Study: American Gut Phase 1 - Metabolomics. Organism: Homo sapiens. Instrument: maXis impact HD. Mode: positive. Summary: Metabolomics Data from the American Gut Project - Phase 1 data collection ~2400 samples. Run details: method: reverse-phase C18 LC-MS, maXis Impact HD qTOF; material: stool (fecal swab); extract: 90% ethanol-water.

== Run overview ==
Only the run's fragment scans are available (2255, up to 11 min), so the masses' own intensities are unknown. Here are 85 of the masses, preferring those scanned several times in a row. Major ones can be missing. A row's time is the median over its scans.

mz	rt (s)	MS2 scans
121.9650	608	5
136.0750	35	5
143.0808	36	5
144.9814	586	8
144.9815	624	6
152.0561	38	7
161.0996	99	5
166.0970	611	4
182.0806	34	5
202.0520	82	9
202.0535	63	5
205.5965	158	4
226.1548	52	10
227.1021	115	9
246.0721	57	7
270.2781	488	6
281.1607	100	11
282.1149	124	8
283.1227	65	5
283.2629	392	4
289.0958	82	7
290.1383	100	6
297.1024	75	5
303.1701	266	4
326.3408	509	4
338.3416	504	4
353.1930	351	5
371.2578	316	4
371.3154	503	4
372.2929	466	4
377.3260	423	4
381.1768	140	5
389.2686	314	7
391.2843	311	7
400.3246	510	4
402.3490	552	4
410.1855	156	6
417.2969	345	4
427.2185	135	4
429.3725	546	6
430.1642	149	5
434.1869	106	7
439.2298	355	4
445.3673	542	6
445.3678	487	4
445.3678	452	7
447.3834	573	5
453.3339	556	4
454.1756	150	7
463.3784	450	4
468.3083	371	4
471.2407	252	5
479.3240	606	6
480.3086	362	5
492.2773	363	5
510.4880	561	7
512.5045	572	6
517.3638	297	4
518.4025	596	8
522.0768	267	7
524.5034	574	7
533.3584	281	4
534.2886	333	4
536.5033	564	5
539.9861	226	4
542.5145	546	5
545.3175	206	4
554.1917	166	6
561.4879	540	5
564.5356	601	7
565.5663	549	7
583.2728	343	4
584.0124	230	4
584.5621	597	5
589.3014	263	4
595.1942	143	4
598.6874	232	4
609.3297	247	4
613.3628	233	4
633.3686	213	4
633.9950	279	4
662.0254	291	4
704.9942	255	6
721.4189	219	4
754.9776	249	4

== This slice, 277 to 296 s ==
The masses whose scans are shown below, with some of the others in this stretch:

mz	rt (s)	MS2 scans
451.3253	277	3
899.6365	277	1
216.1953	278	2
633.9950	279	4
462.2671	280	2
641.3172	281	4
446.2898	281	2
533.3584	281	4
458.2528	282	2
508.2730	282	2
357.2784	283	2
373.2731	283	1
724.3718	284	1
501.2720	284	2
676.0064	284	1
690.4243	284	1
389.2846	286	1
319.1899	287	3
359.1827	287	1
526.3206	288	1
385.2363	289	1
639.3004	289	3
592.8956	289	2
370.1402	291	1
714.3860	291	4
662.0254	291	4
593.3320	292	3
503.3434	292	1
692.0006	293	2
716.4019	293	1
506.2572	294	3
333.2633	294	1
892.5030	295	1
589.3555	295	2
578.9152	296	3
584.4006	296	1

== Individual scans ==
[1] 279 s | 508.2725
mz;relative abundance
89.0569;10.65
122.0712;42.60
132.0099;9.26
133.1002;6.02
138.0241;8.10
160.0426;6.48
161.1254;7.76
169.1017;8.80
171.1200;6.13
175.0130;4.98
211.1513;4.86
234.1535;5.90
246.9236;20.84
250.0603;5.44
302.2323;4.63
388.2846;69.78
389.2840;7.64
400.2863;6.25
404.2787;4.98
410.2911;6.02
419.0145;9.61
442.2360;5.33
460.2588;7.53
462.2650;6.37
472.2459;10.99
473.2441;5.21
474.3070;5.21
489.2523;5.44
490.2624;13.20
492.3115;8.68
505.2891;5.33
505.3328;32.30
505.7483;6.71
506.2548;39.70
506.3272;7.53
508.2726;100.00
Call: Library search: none. No confident formula. Neutral losses: H2O to 490.2624. Fragments with one fitting formula: 169.1017 C13H13+, 133.1002 C10H13+.

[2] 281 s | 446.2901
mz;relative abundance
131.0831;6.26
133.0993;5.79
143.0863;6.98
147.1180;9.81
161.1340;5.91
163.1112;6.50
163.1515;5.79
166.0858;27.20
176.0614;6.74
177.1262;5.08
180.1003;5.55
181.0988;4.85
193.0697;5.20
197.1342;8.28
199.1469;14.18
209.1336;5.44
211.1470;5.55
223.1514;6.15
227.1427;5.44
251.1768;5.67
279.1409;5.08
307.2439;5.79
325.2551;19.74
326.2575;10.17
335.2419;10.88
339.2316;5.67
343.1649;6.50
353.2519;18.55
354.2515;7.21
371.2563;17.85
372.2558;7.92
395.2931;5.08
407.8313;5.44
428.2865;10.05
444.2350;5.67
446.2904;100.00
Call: Tentative composition C26H40NO5+. This scan alone may not settle the call.

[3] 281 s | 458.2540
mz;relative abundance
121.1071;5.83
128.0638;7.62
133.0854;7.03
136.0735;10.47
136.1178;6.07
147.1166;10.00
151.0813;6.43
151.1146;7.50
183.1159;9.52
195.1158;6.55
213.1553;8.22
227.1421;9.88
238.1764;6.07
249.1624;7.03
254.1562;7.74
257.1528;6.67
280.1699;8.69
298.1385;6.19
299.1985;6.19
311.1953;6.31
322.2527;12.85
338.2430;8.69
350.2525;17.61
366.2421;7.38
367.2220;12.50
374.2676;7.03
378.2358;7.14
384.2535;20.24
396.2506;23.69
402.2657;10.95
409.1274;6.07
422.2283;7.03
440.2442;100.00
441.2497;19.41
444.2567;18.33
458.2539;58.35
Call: Tentative composition C26H36NO6+. Estimated probability 0.61.
Fragment ions:
147.1166 = C11H15+
183.1159 = C14H15+
195.1158 = C15H15+
227.1421 = C16H19O+
249.1624 = C19H21+
257.1528 = C17H21O2+
280.1699 = C19H22NO+
299.1985 = C20H27O2+
322.2527 = C23H32N+
366.2421 = C24H32NO2+
374.2676 = C23H36NO3+
384.2535 = C24H34NO3+
396.2506 = C25H34NO3+
440.2442 = C26H34NO5+
458.2539 = C26H36NO6+ (precursor)

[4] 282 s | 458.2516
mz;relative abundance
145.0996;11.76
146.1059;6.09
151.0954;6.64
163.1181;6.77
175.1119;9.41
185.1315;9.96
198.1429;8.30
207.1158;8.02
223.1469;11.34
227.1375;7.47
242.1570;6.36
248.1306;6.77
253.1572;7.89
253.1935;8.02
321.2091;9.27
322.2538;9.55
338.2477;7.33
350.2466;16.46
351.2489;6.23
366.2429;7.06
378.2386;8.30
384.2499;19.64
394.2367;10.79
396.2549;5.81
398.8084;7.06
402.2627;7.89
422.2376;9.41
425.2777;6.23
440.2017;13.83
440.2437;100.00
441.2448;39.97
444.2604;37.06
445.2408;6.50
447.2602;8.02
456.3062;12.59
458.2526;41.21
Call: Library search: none. No confident formula. Neutral losses: CH2O2 + H2O to 394.2367, C2H2O3 to 384.2499.

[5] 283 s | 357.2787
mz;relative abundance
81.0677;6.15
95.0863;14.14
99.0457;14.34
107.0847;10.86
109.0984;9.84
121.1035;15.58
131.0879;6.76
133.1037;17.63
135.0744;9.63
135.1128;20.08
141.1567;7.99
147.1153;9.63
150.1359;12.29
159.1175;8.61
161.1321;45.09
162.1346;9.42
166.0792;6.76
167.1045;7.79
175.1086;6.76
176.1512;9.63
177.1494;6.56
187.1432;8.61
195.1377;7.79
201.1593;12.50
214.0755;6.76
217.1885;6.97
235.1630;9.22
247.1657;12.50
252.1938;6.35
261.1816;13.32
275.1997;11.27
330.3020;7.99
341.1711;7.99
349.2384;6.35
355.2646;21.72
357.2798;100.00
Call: Ion formula C24H37O2+; adduct and structure open.

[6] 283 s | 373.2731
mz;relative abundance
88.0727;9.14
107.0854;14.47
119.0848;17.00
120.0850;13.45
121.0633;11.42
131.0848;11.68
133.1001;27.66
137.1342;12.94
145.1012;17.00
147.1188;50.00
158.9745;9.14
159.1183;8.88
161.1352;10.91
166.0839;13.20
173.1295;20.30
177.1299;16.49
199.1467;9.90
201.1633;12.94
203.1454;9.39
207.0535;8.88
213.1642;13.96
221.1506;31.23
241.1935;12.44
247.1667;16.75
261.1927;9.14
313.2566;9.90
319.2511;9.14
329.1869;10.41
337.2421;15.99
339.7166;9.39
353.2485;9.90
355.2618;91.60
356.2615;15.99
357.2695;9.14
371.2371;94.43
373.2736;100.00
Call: Ion formula C24H37O3+; adduct and structure open.

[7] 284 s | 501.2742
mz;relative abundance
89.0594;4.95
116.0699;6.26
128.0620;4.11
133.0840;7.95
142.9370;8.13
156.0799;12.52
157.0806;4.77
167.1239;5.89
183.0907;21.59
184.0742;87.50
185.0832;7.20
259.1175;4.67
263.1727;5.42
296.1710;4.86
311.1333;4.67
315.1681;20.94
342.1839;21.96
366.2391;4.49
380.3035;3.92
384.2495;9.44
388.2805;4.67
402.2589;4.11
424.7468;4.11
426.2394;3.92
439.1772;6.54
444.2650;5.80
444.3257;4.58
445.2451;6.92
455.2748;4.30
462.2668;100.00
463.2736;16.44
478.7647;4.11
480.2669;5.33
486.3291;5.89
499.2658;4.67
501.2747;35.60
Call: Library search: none. No confident formula. Fragments with one fitting formula: 156.0799 C11H10N+, 116.0699 C5H10NO2+.

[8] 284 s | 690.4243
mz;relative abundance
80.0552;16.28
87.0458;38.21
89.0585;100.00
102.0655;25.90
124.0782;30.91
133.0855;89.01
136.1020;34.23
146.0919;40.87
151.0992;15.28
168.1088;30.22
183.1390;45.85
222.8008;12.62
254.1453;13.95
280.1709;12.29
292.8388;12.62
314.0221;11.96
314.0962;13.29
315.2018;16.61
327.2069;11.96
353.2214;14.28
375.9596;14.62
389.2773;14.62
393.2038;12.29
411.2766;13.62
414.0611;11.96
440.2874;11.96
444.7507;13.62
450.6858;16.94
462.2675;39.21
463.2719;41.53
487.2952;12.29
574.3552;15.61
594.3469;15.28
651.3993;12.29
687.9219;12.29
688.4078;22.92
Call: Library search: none. No confident formula. Fragments with one fitting formula: 102.0655 C3H8N3O+, 89.0585 C4H9O2+. Possible markers: 89.0585 (polyethylene glycol unit).

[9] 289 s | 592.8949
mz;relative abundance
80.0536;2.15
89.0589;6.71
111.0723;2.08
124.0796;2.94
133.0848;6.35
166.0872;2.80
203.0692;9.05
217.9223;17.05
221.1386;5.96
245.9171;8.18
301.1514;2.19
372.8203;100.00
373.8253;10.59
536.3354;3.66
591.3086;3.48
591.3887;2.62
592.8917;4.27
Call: Reads as inorganic or metal-containing ion. Estimated probability 0.80.

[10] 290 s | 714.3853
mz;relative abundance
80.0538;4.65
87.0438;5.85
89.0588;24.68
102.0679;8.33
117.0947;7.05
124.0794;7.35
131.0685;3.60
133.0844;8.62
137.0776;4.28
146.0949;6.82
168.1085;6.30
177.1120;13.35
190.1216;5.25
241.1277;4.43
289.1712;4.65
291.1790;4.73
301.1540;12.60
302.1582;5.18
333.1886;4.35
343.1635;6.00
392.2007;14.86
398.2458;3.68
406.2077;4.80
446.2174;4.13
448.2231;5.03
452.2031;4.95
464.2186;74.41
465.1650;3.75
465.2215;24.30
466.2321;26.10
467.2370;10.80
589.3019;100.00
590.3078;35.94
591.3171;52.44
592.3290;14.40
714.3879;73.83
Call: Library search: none. No confident formula. Fragments with one fitting formula: 89.0588 C4H9O2+, 87.0438 C4H7O2+. Possible markers: 89.0588 (polyethylene glycol unit).

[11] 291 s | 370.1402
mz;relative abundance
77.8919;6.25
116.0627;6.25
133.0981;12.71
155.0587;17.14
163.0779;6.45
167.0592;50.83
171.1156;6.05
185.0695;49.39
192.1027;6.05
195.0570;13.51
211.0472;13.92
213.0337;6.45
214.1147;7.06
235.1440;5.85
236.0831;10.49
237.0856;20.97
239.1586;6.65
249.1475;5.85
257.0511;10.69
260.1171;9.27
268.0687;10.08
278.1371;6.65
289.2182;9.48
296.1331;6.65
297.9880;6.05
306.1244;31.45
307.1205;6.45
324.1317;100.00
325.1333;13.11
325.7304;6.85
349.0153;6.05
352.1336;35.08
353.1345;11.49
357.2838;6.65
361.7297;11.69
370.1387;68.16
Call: Tentative composition C19H20N3O5+. Estimated probability 0.60.
Fragment ions:
167.0592 = C11H7N2+
171.1156 = C13H15+
185.0695 = C11H9N2O+
211.0472 = C9H9NO5+•
236.0831 = C16H12O2+•
237.0856 = C11H13N2O4+
260.1171 = C17H14N3+
306.1244 = C18H16N3O2+
324.1317 = C18H18N3O3+
370.1387 = C19H20N3O5+ (precursor)

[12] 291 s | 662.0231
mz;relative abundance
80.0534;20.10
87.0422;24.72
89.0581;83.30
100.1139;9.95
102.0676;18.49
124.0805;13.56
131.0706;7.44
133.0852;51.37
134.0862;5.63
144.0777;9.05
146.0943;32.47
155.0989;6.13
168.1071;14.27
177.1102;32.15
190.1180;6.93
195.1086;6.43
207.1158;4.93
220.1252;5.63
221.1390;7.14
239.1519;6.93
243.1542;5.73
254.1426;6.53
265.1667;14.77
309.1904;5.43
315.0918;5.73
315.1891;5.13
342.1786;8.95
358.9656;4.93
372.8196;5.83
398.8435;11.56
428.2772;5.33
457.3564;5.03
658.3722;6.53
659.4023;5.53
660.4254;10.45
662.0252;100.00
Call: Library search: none. No confident formula. Fragments with one fitting formula: 131.0706 C6H11O3+.

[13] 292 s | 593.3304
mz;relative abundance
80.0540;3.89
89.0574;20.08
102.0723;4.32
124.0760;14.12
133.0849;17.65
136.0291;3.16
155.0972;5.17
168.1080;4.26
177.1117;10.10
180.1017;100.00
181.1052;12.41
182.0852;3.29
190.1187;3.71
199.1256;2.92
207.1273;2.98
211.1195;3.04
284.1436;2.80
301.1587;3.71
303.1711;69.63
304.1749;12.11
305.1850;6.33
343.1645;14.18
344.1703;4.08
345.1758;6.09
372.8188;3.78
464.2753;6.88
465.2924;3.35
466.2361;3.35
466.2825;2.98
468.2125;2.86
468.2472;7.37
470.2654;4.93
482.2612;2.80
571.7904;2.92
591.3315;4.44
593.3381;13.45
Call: [M+H]+ of C33H44N4O6; best candidate, uncertain: Urobilinogen, CCC1=C(C)C(Cc2[nH]c(Cc3[nH]c(CC4NC(=O)C(C)=C4CC)c(C)c3CCC(=O)O)c(CCC(=O)O)c2C)NC1=O. Estimated probability 0.56. Likely class: Tetrapyrroles and derivatives.
Fragment ions:
124.0760 = C7H10NO+
180.1017 = C10H14NO2+
303.1711 = C17H23N2O3+
305.1850 = C17H25N2O3+
343.1645 = C19H23N2O4+
345.1758 = C14H25N4O6+
468.2472 = C26H34N3O5+
Structure candidates for C33H44N4O6 [M+H]+, most likely first:
Urobilinogen, CCC1=C(C)C(Cc2[nH]c(Cc3[nH]c(CC4NC(=O)C(C)=C4CC)c(C)c3CCC(=O)O)c(CCC(=O)O)c2C)NC1=O 0.56
CCC1=C(C)C(Cc2[nH]c(Cc3[nH]c(CC4NC(=O)C(CC)=C4C)c(C)c3CCC(=O)O)c(CCC(=O)O)c2C)NC1=O 0.08
something else 0.36

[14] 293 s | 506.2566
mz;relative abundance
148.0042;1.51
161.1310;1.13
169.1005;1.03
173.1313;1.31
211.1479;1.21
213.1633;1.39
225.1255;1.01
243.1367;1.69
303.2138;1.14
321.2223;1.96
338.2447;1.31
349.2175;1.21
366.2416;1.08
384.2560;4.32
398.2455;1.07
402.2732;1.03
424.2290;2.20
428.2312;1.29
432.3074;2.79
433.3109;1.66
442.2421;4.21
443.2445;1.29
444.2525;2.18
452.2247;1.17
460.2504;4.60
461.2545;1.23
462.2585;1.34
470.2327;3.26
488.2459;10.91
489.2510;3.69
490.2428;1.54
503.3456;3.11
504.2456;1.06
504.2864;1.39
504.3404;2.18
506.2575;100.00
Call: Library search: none. Candidate ion formulas, none certain: C27H40NO6S+ 0.44. Neutral losses: H2O to 488.2459, 2 H2O to 470.2327, CH2O2 to 460.2504, CH2O2 + H2O to 442.2421. Fragments with one fitting formula: 169.1005 C13H13+.

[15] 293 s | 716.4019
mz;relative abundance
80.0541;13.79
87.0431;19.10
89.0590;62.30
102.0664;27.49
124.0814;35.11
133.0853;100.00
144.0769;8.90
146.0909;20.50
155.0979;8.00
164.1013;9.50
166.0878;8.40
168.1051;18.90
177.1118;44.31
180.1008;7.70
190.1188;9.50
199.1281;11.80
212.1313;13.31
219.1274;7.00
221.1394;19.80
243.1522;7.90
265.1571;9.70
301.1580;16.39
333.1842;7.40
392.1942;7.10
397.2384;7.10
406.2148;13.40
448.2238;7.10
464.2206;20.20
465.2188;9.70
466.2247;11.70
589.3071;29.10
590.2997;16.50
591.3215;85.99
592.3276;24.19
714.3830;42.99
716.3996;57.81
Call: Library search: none. No confident formula. Fragments with one fitting formula: 146.0909 C5H12N3O2+, 89.0590 C4H9O2+, 87.0431 C4H7O2+. Possible markers: 89.0590 (polyethylene glycol unit).

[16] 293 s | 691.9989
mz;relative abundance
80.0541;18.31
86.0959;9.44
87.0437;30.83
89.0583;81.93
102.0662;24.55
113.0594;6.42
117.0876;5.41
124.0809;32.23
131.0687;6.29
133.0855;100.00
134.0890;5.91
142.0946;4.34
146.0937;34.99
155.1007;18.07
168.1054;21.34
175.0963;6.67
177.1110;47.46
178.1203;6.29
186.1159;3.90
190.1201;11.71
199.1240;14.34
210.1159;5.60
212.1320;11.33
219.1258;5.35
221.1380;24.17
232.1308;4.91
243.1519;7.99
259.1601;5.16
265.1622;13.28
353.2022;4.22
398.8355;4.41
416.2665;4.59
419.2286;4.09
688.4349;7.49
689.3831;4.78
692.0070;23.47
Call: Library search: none. No confident formula. Fragments with one fitting formula: 87.0437 C4H7O2+, 86.0959 C5H12N+.

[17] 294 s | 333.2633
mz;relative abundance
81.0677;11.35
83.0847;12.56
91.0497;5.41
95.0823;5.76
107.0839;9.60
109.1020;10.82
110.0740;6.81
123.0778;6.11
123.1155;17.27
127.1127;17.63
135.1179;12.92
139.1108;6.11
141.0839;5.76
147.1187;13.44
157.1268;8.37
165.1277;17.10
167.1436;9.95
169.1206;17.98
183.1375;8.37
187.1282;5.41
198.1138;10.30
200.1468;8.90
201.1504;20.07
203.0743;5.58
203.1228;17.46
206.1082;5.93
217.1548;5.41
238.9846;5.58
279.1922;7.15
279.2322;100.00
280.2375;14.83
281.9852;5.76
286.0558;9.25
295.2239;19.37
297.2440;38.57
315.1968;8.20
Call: Ion formula C18H37O5+; adduct and structure open. This scan alone may not settle the call.

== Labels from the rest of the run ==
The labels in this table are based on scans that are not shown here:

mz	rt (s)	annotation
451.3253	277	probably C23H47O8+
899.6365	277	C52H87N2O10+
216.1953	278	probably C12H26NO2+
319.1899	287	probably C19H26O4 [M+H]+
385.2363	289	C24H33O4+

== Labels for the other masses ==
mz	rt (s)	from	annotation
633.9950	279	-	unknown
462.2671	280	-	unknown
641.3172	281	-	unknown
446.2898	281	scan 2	tentatively C26H40NO5+
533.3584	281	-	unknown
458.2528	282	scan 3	tentatively C26H36NO6+
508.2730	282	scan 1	unknown
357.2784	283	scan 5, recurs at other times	probably C24H37O2+ (perhaps background, or a peak's tail)
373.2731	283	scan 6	probably C24H37O3+
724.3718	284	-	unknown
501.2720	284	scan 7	unknown
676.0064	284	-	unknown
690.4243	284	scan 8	unknown
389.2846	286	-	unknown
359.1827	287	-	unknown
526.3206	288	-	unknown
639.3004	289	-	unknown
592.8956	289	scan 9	probably an inorganic or metal-containing ion
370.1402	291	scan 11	tentatively C19H20N3O5+
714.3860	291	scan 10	unknown
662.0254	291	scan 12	unknown
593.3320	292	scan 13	tentatively Urobilinogen, C33H44N4O6 [M+H]+
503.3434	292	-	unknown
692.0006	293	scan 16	unknown
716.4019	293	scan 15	unknown
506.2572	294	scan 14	unknown
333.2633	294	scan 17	probably C18H37O5+
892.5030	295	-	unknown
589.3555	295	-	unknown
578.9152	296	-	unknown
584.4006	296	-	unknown